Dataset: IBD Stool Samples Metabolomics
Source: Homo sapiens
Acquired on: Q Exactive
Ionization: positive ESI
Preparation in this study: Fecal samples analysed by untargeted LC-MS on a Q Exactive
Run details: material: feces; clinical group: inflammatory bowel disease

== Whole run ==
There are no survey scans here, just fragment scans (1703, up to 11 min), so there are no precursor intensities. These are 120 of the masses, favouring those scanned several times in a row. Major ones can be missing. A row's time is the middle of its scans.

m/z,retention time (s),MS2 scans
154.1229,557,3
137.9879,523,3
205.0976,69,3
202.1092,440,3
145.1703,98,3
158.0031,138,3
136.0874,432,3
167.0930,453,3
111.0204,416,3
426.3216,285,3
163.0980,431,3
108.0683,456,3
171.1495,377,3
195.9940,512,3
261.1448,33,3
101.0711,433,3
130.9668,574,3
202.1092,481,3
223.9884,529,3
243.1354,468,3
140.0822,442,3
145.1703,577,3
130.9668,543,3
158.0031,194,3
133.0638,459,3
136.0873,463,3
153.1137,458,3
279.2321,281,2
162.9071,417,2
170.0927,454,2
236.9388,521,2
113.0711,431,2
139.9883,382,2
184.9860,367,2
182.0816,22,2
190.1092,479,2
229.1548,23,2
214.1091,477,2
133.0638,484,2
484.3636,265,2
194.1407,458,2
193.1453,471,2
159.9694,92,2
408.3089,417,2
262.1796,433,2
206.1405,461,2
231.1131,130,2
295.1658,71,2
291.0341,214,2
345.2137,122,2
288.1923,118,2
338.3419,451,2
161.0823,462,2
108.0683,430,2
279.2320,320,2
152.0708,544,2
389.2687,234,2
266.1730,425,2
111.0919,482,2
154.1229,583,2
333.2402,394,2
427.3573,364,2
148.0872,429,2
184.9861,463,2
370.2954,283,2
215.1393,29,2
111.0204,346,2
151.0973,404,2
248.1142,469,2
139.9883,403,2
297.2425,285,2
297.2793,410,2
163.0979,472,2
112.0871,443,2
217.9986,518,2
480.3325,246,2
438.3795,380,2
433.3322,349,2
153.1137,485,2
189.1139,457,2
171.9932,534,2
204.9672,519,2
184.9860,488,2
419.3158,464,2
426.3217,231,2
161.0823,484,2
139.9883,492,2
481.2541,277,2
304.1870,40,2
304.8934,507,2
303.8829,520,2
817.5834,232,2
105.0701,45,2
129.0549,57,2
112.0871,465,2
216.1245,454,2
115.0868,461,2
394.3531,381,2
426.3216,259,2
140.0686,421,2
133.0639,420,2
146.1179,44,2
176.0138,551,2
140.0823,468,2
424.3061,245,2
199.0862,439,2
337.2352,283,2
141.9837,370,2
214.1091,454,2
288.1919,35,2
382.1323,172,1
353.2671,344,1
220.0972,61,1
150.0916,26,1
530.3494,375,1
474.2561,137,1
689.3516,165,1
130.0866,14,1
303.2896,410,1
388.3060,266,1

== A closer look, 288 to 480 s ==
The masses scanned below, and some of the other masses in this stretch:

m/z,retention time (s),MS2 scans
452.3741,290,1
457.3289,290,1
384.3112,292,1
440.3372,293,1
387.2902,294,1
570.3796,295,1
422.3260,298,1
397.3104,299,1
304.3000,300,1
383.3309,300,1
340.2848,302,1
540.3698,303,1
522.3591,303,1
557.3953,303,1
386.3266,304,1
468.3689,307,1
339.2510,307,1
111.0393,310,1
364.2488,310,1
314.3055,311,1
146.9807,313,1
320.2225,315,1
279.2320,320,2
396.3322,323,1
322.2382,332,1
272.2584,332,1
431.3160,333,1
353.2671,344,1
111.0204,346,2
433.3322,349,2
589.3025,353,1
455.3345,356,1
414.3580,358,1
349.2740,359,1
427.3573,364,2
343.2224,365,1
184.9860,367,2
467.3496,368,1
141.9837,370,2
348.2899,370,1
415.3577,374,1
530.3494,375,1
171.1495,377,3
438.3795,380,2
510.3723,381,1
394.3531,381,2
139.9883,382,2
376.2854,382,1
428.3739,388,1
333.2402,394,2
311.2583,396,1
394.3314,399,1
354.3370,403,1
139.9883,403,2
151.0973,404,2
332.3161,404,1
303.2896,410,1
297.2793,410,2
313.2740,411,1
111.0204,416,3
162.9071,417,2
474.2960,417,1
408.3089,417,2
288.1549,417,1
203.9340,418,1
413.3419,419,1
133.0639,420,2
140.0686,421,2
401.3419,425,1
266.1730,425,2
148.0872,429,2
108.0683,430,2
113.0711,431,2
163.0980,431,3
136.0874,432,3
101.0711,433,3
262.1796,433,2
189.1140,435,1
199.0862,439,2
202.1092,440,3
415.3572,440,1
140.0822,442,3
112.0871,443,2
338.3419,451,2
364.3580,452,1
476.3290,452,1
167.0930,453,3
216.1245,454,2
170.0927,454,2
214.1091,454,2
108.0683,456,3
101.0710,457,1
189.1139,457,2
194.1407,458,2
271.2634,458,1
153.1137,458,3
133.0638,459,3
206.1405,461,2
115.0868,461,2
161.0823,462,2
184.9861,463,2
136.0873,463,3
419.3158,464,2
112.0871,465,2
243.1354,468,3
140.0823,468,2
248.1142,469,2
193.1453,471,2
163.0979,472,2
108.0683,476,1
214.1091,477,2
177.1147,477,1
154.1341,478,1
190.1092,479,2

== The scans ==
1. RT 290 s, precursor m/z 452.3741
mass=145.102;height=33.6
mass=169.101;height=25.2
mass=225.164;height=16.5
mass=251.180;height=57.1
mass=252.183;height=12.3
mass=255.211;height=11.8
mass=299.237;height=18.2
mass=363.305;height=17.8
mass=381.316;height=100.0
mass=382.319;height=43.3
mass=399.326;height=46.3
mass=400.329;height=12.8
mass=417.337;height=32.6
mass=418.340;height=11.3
Ion C27H50NO4+, likely [M+NH4]+ of C27H46O4; structure open. Likely class: Steroids and steroid derivatives.
Structure candidates for C27H46O4 [M+NH4]+, most likely first:
0.08 CC(CO)CCCC(C)C1CCC2C3C(O)C=C4CC(O)CCC4(C)C3CC(O)C12C
0.05 5-Cholestene-3beta,7alpha,12alpha,25-tetrol, CC(CCCC(C)(C)O)C1CCC2C3C(O)C=C4CC(O)CCC4(C)C3CC(O)C12C
0.87 not listed
Annotated peaks:
417.337: C27H45O3+ (H2O + NH3 lost)
399.326: C27H43O2+ (2 H2O + NH3 lost)
381.316: C27H41O+
363.305: C27H39+
225.164: C17H21+
169.101: C13H13+
145.102: C11H13+

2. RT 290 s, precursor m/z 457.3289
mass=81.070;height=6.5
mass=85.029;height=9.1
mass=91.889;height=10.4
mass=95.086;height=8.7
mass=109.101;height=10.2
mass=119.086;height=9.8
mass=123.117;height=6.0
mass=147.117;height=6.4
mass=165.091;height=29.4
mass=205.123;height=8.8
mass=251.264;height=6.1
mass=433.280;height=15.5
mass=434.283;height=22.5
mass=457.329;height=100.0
Comes out with scan 1, and together they fit one molecule, C27H46O4, as [M+NH4]+ there and [M+Na]+ here. So this ion is probably C27H46NaO4+.
Annotated peaks:
457.329: C27H46NaO4+ precursor
205.123: C13H17O2+
165.091: C10H13O2+
147.117: C11H15+
123.117: C9H15+
119.086: C9H11+
109.101: C8H13+
95.086: C7H11+
85.029: C4H5O2+
81.070: C6H9+

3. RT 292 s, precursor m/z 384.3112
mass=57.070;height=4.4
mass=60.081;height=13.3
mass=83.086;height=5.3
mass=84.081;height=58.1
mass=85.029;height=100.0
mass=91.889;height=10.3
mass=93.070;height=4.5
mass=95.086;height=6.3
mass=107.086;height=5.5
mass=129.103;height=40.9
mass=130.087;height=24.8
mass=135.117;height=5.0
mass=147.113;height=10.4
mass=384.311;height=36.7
The ion is C22H42NO4+. Likely class: Fatty Acyls.
Annotated peaks:
384.311: C22H42NO4+ precursor
135.117: C10H15+
130.087: C6H12NO2+
107.086: C8H11+
95.086: C7H11+
93.070: C7H9+
85.029: C4H5O2+
84.081: C5H10N+
83.086: C6H11+
60.081: C3H10N+
57.070: C4H9+

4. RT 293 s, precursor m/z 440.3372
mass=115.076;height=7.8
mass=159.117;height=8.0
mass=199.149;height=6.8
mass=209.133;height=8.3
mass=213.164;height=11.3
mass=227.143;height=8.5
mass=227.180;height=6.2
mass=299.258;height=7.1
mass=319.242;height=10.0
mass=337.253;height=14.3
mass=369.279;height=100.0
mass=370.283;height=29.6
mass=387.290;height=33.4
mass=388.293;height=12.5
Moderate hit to Cholic Acid, Methyl Ester, COC(=O)CCC(C)C1CCC2C3C(O)CC4CC(O)CCC4(C)C3CC(O)C12C; C25H42O5 as [M+NH4]+. The formula is firmer than the structure. (Lipids and lipid-like molecules / Steroids and steroid derivatives).
Annotated peaks:
387.290: C25H39O3+ (2 H2O + NH3 lost)
369.279: C25H37O2+
337.253: C24H33O+
213.164: C16H21+
209.133: C16H17+
199.149: C15H19+
159.117: C12H15+
115.076: C6H11O2+

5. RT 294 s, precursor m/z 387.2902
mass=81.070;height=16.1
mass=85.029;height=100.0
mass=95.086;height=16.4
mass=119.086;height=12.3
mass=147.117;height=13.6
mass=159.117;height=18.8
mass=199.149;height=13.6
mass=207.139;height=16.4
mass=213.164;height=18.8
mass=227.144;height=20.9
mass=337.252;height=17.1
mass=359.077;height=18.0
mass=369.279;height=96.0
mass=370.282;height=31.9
Appears at about the same time as scan 4, and the two masses fit one molecule, C25H42O5, as [M+NH4]+ there and [M+H-2H2O]+ here. So this ion is probably C25H39O3+.
Annotated peaks:
369.279: C25H37O2+ (H2O lost)
337.252: C24H33O+
227.144: C16H19O+
213.164: C16H21+
207.139: C13H19O2+
199.149: C15H19+
159.117: C12H15+
147.117: C11H15+
119.086: C9H11+
95.086: C7H11+
85.029: C4H5O2+
81.070: C6H9+

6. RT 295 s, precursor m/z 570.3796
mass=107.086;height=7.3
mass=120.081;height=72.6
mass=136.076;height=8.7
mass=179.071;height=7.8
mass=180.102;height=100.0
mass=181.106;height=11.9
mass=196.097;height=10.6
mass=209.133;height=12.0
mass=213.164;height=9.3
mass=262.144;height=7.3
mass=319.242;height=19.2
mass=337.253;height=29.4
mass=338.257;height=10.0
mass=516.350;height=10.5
[M+H]+ of C34H51NO6; best candidate, uncertain: COC(=O)C(Cc1ccccc1)NC(=O)CCC(C)C1CCC2C3C(O)CC4CC(O)CCC4(C)C3CC(O)C12C.
Structure candidates for C34H51NO6 [M+H]+, most likely first:
0.50 COC(=O)C(Cc1ccccc1)NC(=O)CCC(C)C1CCC2C3C(O)CC4CC(O)CCC4(C)C3CC(O)C12C
0.50 not listed
Annotated peaks:
516.350: C34H46NO3+ (3 H2O lost)
337.253: C24H33O+
319.242: C24H31+
262.144: C15H20NO3+
213.164: C16H21+
209.133: C16H17+
196.097: C10H14NO3+
180.102: C10H14NO2+
179.071: C10H11O3+
136.076: C8H10NO+
120.081: C8H10N+
107.086: C8H11+

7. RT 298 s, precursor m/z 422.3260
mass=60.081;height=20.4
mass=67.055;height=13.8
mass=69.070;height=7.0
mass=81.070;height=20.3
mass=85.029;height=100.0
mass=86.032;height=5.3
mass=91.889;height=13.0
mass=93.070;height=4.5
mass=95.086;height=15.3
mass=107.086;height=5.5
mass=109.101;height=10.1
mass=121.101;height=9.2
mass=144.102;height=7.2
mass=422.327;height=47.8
The ion is C25H44NO4+. Likely class: Fatty Acyls.
Annotated peaks:
422.327: C25H44NO4+ precursor
144.102: C7H14NO2+
121.101: C9H13+
109.101: C8H13+
107.086: C8H11+
95.086: C7H11+
93.070: C7H9+
85.029: C4H5O2+
81.070: C6H9+
69.070: C5H9+
67.055: C5H7+
60.081: C3H10N+

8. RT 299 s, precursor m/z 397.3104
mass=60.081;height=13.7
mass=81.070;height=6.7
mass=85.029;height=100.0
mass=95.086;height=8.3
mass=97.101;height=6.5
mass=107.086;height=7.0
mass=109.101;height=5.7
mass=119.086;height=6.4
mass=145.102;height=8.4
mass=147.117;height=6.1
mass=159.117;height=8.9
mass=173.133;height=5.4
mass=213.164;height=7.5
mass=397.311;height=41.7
The ion is C27H41O2+.
Annotated peaks:
397.311: C27H41O2+ precursor
213.164: C16H21+
173.133: C13H17+
159.117: C12H15+
147.117: C11H15+
145.102: C11H13+
119.086: C9H11+
109.101: C8H13+
107.086: C8H11+
97.101: C7H13+
95.086: C7H11+
85.029: C4H5O2+
81.070: C6H9+

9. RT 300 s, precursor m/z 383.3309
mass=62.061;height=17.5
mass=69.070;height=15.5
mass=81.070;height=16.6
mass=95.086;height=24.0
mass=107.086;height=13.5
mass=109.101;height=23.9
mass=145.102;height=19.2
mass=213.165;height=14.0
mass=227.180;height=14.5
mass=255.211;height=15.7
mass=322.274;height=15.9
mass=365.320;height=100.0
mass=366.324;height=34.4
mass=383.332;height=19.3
The ion is C27H43O+. Likely class: Steroids and steroid derivatives.
Annotated peaks:
383.332: C27H43O+ precursor
365.320: C27H41+ (H2O lost)
255.211: C19H27+
227.180: C17H23+
213.165: C16H21+
145.102: C11H13+
109.101: C8H13+
107.086: C8H11+
95.086: C7H11+
81.070: C6H9+
69.070: C5H9+

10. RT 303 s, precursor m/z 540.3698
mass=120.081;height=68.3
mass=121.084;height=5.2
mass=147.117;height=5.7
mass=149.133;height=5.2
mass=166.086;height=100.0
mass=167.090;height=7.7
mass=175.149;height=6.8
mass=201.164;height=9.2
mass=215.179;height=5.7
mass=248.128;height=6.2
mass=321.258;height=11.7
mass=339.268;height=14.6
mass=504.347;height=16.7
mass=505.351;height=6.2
[M+H]+ of C33H49NO5, probably Phe-DCA, CC(CCC(=O)NC(Cc1ccccc1)C(=O)O)C1CCC2C3CCC4CC(O)CCC4(C)C3CC(O)C12C.
Structure candidates for C33H49NO5 [M+H]+, most likely first:
0.71 Phe-DCA, CC(CCC(=O)NC(Cc1ccccc1)C(=O)O)C1CCC2C3CCC4CC(O)CCC4(C)C3CC(O)C12C
0.04 Phenylalanine conjugated chenodeoxycholic acid, CC(CCC(=O)NC(Cc1ccccc1)C(=O)O)C1CCC2C3C(O)CC4CC(O)CCC4(C)C3CCC12C
0.25 not listed
Annotated peaks:
504.347: C33H46NO3+ (2 H2O lost)
339.268: C24H35O+
321.258: C24H33+
248.128: C14H18NO3+ (*C(C)CCC(=O)NC(Cc1ccccc1)C(=O)O)
215.179: C16H23+
201.164: C15H21+
175.149: C13H19+
166.086: C9H12NO2+ (*NC(Cc1ccccc1)C(=O)O)
149.133: C11H17+
147.117: C11H15+
120.081: C8H10N+ phenylalanine immonium

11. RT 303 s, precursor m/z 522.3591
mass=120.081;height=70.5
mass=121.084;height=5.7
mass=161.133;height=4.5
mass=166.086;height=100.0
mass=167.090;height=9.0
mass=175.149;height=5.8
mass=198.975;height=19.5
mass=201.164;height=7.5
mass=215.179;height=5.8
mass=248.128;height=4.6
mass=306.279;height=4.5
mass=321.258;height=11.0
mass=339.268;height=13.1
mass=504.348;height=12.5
Putatively Phenylalanine conjugated chenodeoxycholic acid (C33H49NO5, [M+H-H2O]+): CC(CCC(=O)NC(Cc1ccccc1)C(=O)O)C1CCC2C3C(O)CC4CC(O)CCC4(C)C3CCC12C The spectrum does not separate it from Phe-HDCA (CC(CCC(=O)NC(Cc1ccccc1)C(=O)O)C1CCC2C3CC(O)C4CC(O)CCC4(C)C3CCC12C). Compound class: Steroids and steroid derivatives.
Annotated peaks:
504.348: C33H46NO3+ (H2O lost)
339.268: C24H35O+
321.258: C24H33+
248.128: C14H18NO3+
215.179: C16H23+
201.164: C15H21+
175.149: C13H19+
166.086: C9H12NO2+
161.133: C12H17+
120.081: C8H10N+

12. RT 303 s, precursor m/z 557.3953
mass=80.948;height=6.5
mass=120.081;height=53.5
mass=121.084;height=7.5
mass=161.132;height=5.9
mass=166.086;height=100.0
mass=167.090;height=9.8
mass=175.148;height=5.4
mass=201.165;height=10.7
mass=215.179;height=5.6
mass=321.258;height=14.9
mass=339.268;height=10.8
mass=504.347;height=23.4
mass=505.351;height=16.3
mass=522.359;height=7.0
Comes out with scan 10, and the two masses fit one molecule, C33H49NO5, as [M+H]+ there and [M+NH4]+ here. So this ion is probably C33H53N2O5+.
Annotated peaks:
522.359: C33H48NO4+ (H2O + NH3 lost)
504.347: C33H46NO3+ (2 H2O + NH3 lost)
339.268: C24H35O+
321.258: C24H33+
215.179: C16H23+
201.165: C15H21+
175.148: C13H19+
166.086: C9H12NO2+
161.132: C12H17+
120.081: C8H10N+

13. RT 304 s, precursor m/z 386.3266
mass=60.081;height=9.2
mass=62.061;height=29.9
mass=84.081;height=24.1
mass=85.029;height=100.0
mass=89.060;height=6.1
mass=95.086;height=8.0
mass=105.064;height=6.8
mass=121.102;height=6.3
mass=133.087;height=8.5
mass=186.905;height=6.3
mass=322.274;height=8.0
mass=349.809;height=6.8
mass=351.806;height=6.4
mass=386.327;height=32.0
The ion is C22H44NO4+. Likely class: Fatty Acyls.
Annotated peaks:
386.327: C22H44NO4+ precursor
322.274: C20H36NO2+
121.102: C9H13+
95.086: C7H11+
85.029: C4H5O2+
84.081: C5H10N+
62.061: C2H8NO+
60.081: C3H10N+

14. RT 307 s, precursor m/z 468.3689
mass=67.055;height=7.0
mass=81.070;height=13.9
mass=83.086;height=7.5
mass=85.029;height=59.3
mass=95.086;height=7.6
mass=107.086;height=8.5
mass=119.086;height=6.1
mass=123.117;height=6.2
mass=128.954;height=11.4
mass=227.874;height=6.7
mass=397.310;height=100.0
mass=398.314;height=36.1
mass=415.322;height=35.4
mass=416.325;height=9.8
Level 3: CAR 20:2;O | C27H49NO5 | [M+H]+. The places of the oxygens and of any double bond are not determined.
Annotated peaks:
415.322: C27H43O3+ (2 H2O + NH3 lost)
397.310: C27H41O2+
123.117: C9H15+
119.086: C9H11+
107.086: C8H11+
95.086: C7H11+
85.029: C4H5O2+
83.086: C6H11+
81.070: C6H9+
67.055: C5H7+

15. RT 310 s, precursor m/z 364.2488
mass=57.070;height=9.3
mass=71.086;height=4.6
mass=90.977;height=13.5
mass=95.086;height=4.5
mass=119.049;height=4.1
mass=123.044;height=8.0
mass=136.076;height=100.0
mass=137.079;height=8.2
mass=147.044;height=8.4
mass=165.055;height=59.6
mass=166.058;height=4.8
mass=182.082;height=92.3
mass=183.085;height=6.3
[M+H]+ of N-Dodecanoyl-L-Tyrosine (C21H33NO4); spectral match. CCCCCCCCCCCC(=O)NC(Cc1ccc(O)cc1)C(=O)O Chain isomers are possible.
Annotated peaks:
182.082: C9H12NO3+
165.055: C9H9O3+
147.044: C9H7O2+
136.076: C8H10NO+
123.044: C7H7O2+
119.049: C8H7O+
95.086: C7H11+
71.086: C5H11+
57.070: C4H9+

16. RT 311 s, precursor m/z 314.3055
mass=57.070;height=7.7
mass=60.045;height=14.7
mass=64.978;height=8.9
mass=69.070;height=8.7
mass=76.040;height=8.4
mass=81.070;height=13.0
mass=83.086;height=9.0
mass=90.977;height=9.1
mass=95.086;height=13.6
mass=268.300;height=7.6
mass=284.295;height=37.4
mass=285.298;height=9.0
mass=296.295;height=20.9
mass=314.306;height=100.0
Ion formula probably C19H40NO2+.
Annotated peaks:
314.306: C19H40NO2+ precursor
296.295: C19H38NO+ (H2O lost)
284.295: C18H38NO+ (CH2O lost)
268.300: C18H38N+ (CH2O2 lost)
95.086: C7H11+
83.086: C6H11+
81.070: C6H9+
76.040: C2H6NO2+
69.070: C5H9+
60.045: C2H6NO+
57.070: C4H9+

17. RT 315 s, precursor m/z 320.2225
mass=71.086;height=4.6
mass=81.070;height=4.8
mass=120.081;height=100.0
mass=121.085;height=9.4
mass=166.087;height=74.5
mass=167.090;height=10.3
[M+H]+ of Phe-C10:0 (C19H29NO3); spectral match. CCCCCCCCCC(=O)NC(Cc1ccccc1)C(=O)O.
Annotated peaks:
166.087: C9H12NO2+ (*NC(Cc1ccccc1)C(=O)O)
120.081: C8H10N+ phenylalanine immonium
81.070: C6H9+
71.086: C5H11+ (*CCCCC)

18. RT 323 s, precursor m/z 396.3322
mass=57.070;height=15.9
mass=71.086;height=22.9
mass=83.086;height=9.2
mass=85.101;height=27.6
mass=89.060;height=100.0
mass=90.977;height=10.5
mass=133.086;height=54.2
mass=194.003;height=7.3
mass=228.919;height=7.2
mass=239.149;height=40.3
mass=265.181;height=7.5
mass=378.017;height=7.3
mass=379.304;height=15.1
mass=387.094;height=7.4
Ion C20H46NO6+, likely [M+NH4]+ of C20H42O6; structure open. Likely class: Organooxygen compounds.
Structure candidates for C20H42O6 [M+NH4]+, most likely first:
0.52 2-[2-[2-[2-(2-decoxyethoxy)ethoxy]ethoxy]ethoxy]ethanol, CCCCCCCCCCOCCOCCOCCOCCOCCO
0.06 CCCCC(C)CCCCOCCOCCOCCOCCOCCO
0.05 CCCCCCC(C)CCOCCOCCOCCOCCOCCO
0.04 CC(C)CCCCCCCOCCOCCOCCOCCOCCO
0.04 CCCCCC(C)CCCOCCOCCOCCOCCOCCO
0.29 not listed
Annotated peaks:
239.149: C10H23O6+
133.086: C6H13O3+
89.060: C4H9O2+
85.101: C6H13+
83.086: C6H11+
71.086: C5H11+
57.070: C4H9+

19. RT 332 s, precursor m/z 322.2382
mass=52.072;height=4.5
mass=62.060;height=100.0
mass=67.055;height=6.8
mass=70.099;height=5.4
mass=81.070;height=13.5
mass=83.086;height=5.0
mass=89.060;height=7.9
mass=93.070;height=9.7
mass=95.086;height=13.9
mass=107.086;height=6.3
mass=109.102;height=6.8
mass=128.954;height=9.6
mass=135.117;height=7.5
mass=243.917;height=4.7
The ion is C19H32NO3+.
Annotated peaks:
135.117: C10H15+
109.102: C8H13+
107.086: C8H11+
95.086: C7H11+
93.070: C7H9+
83.086: C6H11+
81.070: C6H9+
67.055: C5H7+
62.060: C2H8NO+

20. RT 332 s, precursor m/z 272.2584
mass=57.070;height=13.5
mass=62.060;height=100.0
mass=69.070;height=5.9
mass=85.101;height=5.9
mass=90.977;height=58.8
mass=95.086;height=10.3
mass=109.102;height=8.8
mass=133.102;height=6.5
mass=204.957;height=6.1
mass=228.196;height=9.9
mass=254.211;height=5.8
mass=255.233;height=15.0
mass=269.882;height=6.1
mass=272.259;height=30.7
NAE 14:0, C16H33NO2, [M+H]+; N-acylethanolamine by its class-specific fragments.
Annotated peaks:
272.259: C16H34NO2+ precursor
255.233: C16H31O2+ (NH3 lost)
228.196: C13H26NO2+ (C3H8 lost)
133.102: C10H13+
109.102: C8H13+
95.086: C7H11+
85.101: C6H13+
69.070: C5H9+
62.060: C2H8NO+
57.070: C4H9+

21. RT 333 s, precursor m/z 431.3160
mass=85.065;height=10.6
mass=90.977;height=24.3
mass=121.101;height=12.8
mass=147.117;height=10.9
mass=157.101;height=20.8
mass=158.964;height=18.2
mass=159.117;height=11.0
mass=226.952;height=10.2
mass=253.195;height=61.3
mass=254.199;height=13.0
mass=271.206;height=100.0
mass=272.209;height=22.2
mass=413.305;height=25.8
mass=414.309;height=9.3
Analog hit: diosgenin | CC1CCC2(OC1)OC1CC3C4CC=C5CC(O)CCC5(C)C4CCC3(C)C1C2C | [M+H]+ | delta +15.9949 | +O. Formula C27H42O4, [M+H]+. The formula is firmer than the structure.
Annotated peaks:
271.206: C19H27O+
253.195: C19H25+
159.117: C12H15+
157.101: C12H13+
147.117: C11H15+
121.101: C9H13+

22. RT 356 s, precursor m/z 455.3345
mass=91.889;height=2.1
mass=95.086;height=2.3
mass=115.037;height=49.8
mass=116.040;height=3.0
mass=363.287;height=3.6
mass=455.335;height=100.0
Ion C24H48NaO6+, likely [M+Na]+ of C24H48O6; structure open.
Annotated peaks:
455.335: C24H48NaO6+ precursor
363.287: C21H40NaO3+ (C3H8O3 lost)
115.037: C3H8NaO3+
95.086: C7H11+

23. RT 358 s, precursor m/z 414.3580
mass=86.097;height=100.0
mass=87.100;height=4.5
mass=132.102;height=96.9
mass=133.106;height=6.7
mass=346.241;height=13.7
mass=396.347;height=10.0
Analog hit: 3-hydroxyhexadecanoyl leucine | CCCCCCCCCCCCCC(O)CC(=O)NC(CC(C)C)C(=O)O | [M+H]+ | delta +28.0313 | +C2H4. Formula C24H47NO4, [M+H]+. Probably C2H4 more (chain two carbons longer, or two methyls); the site is not known. The link is tentative.
Annotated peaks:
396.347: C24H46NO3+ (H2O lost)
132.102: C6H14NO2+
86.097: C5H12N+

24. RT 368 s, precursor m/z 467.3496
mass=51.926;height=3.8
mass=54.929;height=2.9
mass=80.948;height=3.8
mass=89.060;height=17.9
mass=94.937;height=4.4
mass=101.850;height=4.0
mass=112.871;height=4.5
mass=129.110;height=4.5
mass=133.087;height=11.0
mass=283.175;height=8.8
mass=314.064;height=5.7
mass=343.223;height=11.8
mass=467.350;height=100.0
Small ions: 133.087 C6H13O3+, 89.060 C4H9O2+.

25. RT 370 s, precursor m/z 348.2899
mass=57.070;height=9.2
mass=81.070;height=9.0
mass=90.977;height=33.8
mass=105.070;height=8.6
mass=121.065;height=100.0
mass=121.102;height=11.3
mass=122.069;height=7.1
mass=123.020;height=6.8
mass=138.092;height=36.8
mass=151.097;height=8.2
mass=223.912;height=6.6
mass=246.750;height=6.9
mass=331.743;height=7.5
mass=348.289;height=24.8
The ion is C22H38NO2+. Likely class: Phenols.
Annotated peaks:
348.289: C22H38NO2+ precursor
138.092: C8H12NO+
121.102: C9H13+
121.065: C8H9O+
105.070: C8H9+
81.070: C6H9+
57.070: C4H9+

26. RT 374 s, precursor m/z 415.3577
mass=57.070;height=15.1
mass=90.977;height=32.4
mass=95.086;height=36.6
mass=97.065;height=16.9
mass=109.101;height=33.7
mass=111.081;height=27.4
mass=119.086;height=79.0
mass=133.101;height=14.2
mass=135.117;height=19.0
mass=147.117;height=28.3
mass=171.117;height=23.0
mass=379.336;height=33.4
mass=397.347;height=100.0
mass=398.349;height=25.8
The ion is C28H47O2+. Likely class: Steroids and steroid derivatives.
Annotated peaks:
397.347: C28H45O+ (H2O lost)
379.336: C28H43+ (2 H2O lost)
171.117: C13H15+
147.117: C11H15+
135.117: C10H15+
133.101: C10H13+
119.086: C9H11+
111.081: C7H11O+
109.101: C8H13+
97.065: C6H9O+
95.086: C7H11+
57.070: C4H9+

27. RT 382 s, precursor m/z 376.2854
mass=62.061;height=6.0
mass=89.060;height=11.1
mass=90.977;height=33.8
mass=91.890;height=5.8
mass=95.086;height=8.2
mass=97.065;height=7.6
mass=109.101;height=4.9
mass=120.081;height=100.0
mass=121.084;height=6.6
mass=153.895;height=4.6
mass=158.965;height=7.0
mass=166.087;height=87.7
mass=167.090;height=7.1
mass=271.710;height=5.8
[M+H]+ of C23H37NO3; probably N-Tetradecanoylphenylalanine, CCCCCCCCCCCCCC(=O)NC(Cc1ccccc1)C(=O)O or a near isomer. Likely class: Carboxylic acids and derivatives.
Structure candidates for C23H37NO3 [M+H]+, most likely first:
0.49 N-Tetradecanoylphenylalanine, CCCCCCCCCCCCCC(=O)NC(Cc1ccccc1)C(=O)O
0.51 not listed
Annotated peaks:
166.087: C9H12NO2+
120.081: C8H10N+
109.101: C8H13+
97.065: C6H9O+
95.086: C7H11+
62.061: C2H8NO+

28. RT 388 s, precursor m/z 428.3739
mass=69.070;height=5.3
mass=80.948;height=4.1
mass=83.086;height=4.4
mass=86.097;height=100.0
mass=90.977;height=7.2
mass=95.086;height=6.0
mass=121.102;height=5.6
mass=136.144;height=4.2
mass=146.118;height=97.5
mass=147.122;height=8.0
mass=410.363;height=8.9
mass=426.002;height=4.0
The ion is C25H50NO4+.
Annotated peaks:
410.363: C25H48NO3+ (H2O lost)
146.118: C7H16NO2+
121.102: C9H13+
95.086: C7H11+
86.097: C5H12N+
83.086: C6H11+
69.070: C5H9+

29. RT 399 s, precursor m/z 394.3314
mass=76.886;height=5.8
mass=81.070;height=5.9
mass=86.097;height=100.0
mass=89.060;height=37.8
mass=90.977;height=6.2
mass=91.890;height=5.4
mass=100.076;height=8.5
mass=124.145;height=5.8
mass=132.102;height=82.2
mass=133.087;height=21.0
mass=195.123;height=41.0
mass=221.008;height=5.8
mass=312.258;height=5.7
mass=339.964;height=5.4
Ion C24H44NO3+, likely [M+H]+ of C24H43NO3; structure open. Likely class: Carboxylic acids and derivatives.
Annotated peaks:
132.102: C6H14NO2+
100.076: C5H10NO+
86.097: C5H12N+
81.070: C6H9+

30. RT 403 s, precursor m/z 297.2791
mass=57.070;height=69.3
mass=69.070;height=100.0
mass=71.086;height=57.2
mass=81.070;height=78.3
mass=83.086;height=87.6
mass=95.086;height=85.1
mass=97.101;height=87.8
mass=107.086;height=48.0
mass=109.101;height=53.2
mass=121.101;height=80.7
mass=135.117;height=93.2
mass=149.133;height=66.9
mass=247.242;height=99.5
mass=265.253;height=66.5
The ion is C19H37O2+.
Annotated peaks:
265.253: C18H33O+ (CH4O lost)
247.242: C18H31+
149.133: C11H17+
135.117: C10H15+
121.101: C9H13+
109.101: C8H13+
107.086: C8H11+
97.101: C7H13+
95.086: C7H11+
83.086: C6H11+
81.070: C6H9+
71.086: C5H11+
69.070: C5H9+
57.070: C4H9+

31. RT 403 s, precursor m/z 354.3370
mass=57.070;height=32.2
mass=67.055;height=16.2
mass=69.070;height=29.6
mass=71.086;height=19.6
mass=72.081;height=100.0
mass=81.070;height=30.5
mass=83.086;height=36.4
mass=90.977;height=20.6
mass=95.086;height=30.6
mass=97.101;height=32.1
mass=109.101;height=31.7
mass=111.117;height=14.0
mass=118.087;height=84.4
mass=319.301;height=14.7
Ion formula probably C22H44NO2+.
Annotated peaks:
319.301: C22H39O+ (H2O + NH3 lost)
118.087: C5H12NO2+
111.117: C8H15+
109.101: C8H13+
97.101: C7H13+
95.086: C7H11+
83.086: C6H11+
81.070: C6H9+
72.081: C4H10N+
71.086: C5H11+
69.070: C5H9+
67.055: C5H7+
57.070: C4H9+

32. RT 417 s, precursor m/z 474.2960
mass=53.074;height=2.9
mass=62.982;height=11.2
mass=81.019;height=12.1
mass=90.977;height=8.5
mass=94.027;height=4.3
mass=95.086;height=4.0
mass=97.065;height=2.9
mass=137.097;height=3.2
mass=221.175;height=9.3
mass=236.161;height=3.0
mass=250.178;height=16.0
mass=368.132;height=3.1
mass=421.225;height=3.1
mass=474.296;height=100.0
Small ions: 97.065 C6H9O+, 95.086 C7H11+.

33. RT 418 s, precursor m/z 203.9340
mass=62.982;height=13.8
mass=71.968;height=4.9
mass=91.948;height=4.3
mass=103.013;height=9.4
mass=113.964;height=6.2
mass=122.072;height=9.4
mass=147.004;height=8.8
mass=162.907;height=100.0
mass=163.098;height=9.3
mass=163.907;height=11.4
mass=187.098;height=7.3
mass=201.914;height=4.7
Reads as inorganic or metal-containing ion.

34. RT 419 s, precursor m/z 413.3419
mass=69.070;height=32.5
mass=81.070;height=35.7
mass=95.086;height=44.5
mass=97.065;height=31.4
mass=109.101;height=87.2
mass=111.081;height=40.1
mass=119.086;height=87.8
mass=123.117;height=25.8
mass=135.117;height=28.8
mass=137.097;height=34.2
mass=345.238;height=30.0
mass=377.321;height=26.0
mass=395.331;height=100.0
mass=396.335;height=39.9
Ion C28H45O2+, likely [M+H]+ of C28H44O2; structure open.
Annotated peaks:
395.331: C28H43O+ (H2O lost)
377.321: C28H41+ (2 H2O lost)
137.097: C9H13O+
135.117: C10H15+
123.117: C9H15+
119.086: C9H11+
111.081: C7H11O+
109.101: C8H13+
97.065: C6H9O+
95.086: C7H11+
81.070: C6H9+
69.070: C5H9+

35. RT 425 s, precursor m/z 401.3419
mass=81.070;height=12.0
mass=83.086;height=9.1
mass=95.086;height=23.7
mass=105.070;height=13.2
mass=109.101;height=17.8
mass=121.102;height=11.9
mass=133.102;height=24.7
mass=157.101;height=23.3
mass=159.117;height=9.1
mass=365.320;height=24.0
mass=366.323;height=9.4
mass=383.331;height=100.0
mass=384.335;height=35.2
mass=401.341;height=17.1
Tentatively 7-Oxocholesterol, CC(C)CCCC(C)C1CCC2C3C(=O)C=C4CC(O)CCC4(C)C3CCC12C or a related isomer (C27H44O2, [M+H]+). Likely class: Steroids and steroid derivatives.
Structure candidates for C27H44O2 [M+H]+, most likely first:
0.28 7-Oxocholesterol, CC(C)CCCC(C)C1CCC2C3C(=O)C=C4CC(O)CCC4(C)C3CCC12C
0.12 alfacalcidol, C=C1C(=CC=C2CCCC3(C)C2CCC3C(C)CCCC(C)C)CC(O)CC1O
0.06 cholesta-5,7-dien-3beta,25-diol, CC(CCCC(C)(C)O)C1CCC2C3=CC=C4CC(O)CCC4(C)C3CCC21C
0.04 C=C1CCC(O)CC1=CC=C1CC(O)CC2(C)C1CCC2C(C)CCCC(C)C
0.04 cholesta-5,7-dien-3beta,4beta-diol, CC(C)CCCC(C)C1CCC2C3=CC=C4C(O)C(O)CCC4(C)C3CCC21C
0.46 not listed
Annotated peaks:
401.341: C27H45O2+ precursor
383.331: C27H43O+ (H2O lost)
365.320: C27H41+ (2 H2O lost)
159.117: C12H15+
157.101: C12H13+
133.102: C10H13+
121.102: C9H13+
109.101: C8H13+
105.070: C8H9+
95.086: C7H11+
83.086: C6H11+
81.070: C6H9+

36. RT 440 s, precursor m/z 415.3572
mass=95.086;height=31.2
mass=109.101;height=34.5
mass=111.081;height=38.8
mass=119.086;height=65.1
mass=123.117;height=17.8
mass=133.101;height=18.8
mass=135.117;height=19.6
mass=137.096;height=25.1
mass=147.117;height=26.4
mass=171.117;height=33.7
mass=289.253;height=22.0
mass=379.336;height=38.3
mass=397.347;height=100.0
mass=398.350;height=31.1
Ion C28H47O2+, likely [M+H]+ of C28H46O2; structure open. Likely class: Steroids and steroid derivatives.
Annotated peaks:
397.347: C28H45O+ (H2O lost)
379.336: C28H43+ (2 H2O lost)
289.253: C20H33O+
171.117: C13H15+
147.117: C11H15+
137.096: C9H13O+
135.117: C10H15+
133.101: C10H13+
123.117: C9H15+
119.086: C9H11+
111.081: C7H11O+
109.101: C8H13+
95.086: C7H11+

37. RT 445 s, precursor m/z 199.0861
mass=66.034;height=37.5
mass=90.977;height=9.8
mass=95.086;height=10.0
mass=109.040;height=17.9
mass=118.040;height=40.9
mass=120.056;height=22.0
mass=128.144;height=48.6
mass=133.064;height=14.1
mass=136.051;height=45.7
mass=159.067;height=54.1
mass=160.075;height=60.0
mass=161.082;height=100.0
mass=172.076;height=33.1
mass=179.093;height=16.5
Neutral losses: HCN to 172.076. Small ions: 159.067 C8H7N4+, 109.040 C5H5N2O+, 95.086 C7H11+, 66.034 C4H4N+.

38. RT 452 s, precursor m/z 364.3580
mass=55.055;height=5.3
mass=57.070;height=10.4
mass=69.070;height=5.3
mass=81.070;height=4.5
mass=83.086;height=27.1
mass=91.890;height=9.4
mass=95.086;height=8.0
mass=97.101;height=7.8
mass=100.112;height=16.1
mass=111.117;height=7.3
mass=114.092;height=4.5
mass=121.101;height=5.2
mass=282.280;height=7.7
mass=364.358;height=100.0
The ion is C24H46NO+.
Annotated peaks:
364.358: C24H46NO+ precursor
282.280: C18H36NO+ (C6H10 lost)
121.101: C9H13+
114.092: C6H12NO+
111.117: C8H15+
100.112: C6H14N+
97.101: C7H13+
95.086: C7H11+
83.086: C6H11+
81.070: C6H9+
69.070: C5H9+
57.070: C4H9+
55.055: C4H7+

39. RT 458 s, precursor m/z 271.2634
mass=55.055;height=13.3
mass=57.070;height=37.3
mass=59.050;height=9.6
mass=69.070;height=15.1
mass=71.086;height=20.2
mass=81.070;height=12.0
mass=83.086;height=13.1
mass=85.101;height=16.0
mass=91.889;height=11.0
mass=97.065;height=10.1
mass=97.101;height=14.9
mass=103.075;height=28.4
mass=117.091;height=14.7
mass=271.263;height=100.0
Ion C17H35O2+, likely [M+H]+ of C17H34O2; structure open.
Structure candidates for C17H34O2 [M+H]+, most likely first:
0.36 Methyl hexadecanoate, CCCCCCCCCCCCCCCC(=O)OC
0.64 not listed
Annotated peaks:
271.263: C17H35O2+ precursor
117.091: C6H13O2+
103.075: C5H11O2+
97.101: C7H13+
97.065: C6H9O+
85.101: C6H13+
83.086: C6H11+
81.070: C6H9+
71.086: C5H11+
69.070: C5H9+
59.050: C3H7O+
57.070: C4H9+
55.055: C4H7+

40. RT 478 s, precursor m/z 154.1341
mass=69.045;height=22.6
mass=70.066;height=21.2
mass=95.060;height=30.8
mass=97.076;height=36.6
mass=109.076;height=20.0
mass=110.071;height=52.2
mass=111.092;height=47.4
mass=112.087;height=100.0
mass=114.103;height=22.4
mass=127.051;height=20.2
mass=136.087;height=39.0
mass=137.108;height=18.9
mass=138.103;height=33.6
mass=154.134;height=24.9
The ion is C8H16N3+.
Annotated peaks:
154.134: C8H16N3+ precursor
138.103: C7H12N3+ (CH4 lost)
137.108: C8H13N2+ (NH3 lost)
114.103: C5H12N3+ (C3H4 lost)
112.087: C5H10N3+ (C3H6 lost)
111.092: C6H11N2+ (C2H5N lost)
110.071: C5H8N3+ (C3H8 lost)
109.076: C6H9N2+ (C2H7N lost)
97.076: C5H9N2+ (C3H7N lost)
95.060: C5H7N2+ (C3H9N lost)
70.066: C4H8N+ (C4H8N2 lost)
69.045: C3H5N2+ (C5H11N lost)

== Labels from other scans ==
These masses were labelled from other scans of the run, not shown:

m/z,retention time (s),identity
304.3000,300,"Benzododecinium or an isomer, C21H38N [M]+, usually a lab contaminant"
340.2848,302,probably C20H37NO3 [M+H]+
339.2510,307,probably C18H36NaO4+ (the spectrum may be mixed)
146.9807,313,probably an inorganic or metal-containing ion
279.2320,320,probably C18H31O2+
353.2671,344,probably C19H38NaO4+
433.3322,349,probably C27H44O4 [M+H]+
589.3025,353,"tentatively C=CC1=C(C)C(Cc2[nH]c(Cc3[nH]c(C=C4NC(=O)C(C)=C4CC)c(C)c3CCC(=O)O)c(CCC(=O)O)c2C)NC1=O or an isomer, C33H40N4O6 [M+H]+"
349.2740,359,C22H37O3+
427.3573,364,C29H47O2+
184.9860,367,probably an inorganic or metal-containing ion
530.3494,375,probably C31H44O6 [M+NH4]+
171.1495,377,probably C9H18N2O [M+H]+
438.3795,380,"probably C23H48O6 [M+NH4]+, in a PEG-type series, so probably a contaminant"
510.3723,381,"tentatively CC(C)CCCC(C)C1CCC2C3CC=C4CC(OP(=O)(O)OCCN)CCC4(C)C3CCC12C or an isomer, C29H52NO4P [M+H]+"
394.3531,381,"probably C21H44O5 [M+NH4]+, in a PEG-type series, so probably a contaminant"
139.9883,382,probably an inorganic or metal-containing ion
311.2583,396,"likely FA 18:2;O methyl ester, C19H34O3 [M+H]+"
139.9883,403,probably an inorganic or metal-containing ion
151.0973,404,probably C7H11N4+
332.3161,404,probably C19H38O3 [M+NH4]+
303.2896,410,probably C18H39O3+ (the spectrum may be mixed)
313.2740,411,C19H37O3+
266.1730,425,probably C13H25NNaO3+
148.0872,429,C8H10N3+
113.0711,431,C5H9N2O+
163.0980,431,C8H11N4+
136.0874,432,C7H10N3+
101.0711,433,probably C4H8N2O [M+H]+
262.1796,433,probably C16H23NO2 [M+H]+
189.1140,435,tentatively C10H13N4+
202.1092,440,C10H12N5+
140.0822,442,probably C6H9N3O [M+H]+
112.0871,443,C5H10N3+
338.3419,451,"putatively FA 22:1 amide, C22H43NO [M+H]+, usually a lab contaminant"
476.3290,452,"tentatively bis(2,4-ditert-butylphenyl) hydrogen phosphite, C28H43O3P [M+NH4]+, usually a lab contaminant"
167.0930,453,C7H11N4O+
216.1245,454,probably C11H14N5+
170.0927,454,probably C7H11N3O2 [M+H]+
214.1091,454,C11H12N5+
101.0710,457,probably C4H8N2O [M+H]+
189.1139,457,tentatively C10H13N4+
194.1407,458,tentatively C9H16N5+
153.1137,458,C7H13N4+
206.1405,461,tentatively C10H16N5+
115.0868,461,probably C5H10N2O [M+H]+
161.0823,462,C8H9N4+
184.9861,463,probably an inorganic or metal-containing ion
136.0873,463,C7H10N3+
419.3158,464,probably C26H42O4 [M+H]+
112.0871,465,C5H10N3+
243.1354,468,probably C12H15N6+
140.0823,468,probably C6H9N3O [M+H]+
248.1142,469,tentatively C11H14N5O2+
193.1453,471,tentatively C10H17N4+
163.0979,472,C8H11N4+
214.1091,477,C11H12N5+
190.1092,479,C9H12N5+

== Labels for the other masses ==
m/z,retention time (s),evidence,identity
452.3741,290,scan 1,probably C27H46O4 [M+NH4]+
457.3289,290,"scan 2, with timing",probably [M+Na]+ of the molecule that gives 452.3741 (C27H46O4)
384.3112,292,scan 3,C22H42NO4+
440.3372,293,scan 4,"tentatively Cholic Acid, Methyl Ester or an isomer, C25H42O5 [M+NH4]+"
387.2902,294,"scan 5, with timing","probably [M+H-2H2O]+ of the molecule that gives 440.3372 (tentatively Cholic Acid, Methyl Ester or an isomer)"
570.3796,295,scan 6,"tentatively COC(=O)C(Cc1ccccc1)NC(=O)CCC(C)C1CCC2C3C(O)CC4CC(O)CCC4(C)C3CC(O)C12C, C34H51NO6 [M+H]+"
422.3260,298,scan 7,C25H44NO4+
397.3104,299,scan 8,C27H41O2+
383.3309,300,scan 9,C27H43O+
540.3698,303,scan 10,"likely Phe-DCA, C33H49NO5 [M+H]+"
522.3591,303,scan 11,"putatively Phenylalanine conjugated chenodeoxycholic acid or an isomer, C33H49NO5 [M+H-H2O]+"
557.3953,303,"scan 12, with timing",probably [M+NH4]+ of the molecule that gives 540.3698 (likely Phe-DCA)
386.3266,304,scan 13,C22H44NO4+
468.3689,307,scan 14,"CAR 20:2;O, C27H49NO5 [M+H]+"
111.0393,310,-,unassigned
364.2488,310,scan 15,"putatively N-Dodecanoyl-L-Tyrosine or an isomer, C21H33NO4 [M+H]+"
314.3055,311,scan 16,tentatively C19H40NO2+
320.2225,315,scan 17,"putatively Phe-C10:0, C19H29NO3 [M+H]+"
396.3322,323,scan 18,probably C20H42O6 [M+NH4]+
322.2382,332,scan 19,C19H32NO3+
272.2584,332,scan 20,"NAE 14:0, C16H33NO2 [M+H]+"
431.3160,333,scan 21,probably C27H42O4 [M+H]+
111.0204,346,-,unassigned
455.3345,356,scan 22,probably C24H48O6 [M+Na]+
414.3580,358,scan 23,probably C24H47NO4 [M+H]+
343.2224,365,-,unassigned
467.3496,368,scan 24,unassigned
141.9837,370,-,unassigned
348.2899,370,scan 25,C22H38NO2+
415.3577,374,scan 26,C28H47O2+
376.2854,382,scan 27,"likely N-Tetradecanoylphenylalanine or an isomer, C23H37NO3 [M+H]+"
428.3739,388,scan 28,C25H50NO4+
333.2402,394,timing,probably [M+Na]+ of the molecule that gives 311.2583 (likely FA 18:2;O methyl ester)
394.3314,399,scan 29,probably C24H43NO3 [M+H]+
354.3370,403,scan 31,tentatively C22H44NO2+
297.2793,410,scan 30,C19H37O2+
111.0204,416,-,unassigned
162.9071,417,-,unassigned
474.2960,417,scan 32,unassigned
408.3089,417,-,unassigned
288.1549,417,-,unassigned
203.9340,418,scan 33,probably an inorganic or metal-containing ion
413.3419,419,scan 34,probably C28H44O2 [M+H]+
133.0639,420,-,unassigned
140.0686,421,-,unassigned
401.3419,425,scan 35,"tentatively 7-Oxocholesterol or an isomer, C27H44O2 [M+H]+"
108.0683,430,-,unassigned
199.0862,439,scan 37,unassigned
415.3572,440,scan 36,probably C28H46O2 [M+H]+
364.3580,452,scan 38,C24H46NO+
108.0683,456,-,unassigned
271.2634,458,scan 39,probably C17H34O2 [M+H]+
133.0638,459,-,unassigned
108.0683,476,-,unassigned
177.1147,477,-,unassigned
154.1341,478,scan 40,C8H16N3+

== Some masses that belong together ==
- At 290 s, 2 masses probably come from one molecule, C27H46O4: 452.3741 [M+NH4]+ and 457.3289 [M+Na]+.
- At 293 s, 2 masses probably come from one molecule, tentatively Cholic Acid, Methyl Ester or an isomer (C25H42O5): 440.3372 [M+NH4]+ and 387.2902 [M+H-2H2O]+.
- At 303 s, 2 masses probably come from one molecule, likely Phe-DCA (C33H49NO5): 540.3698 [M+H]+ and 557.3953 [M+NH4]+.
- At 396 s, 2 masses probably come from one molecule, likely FA 18:2;O methyl ester (C19H34O3): 311.2583 [M+H]+ and 333.2402 [M+Na]+.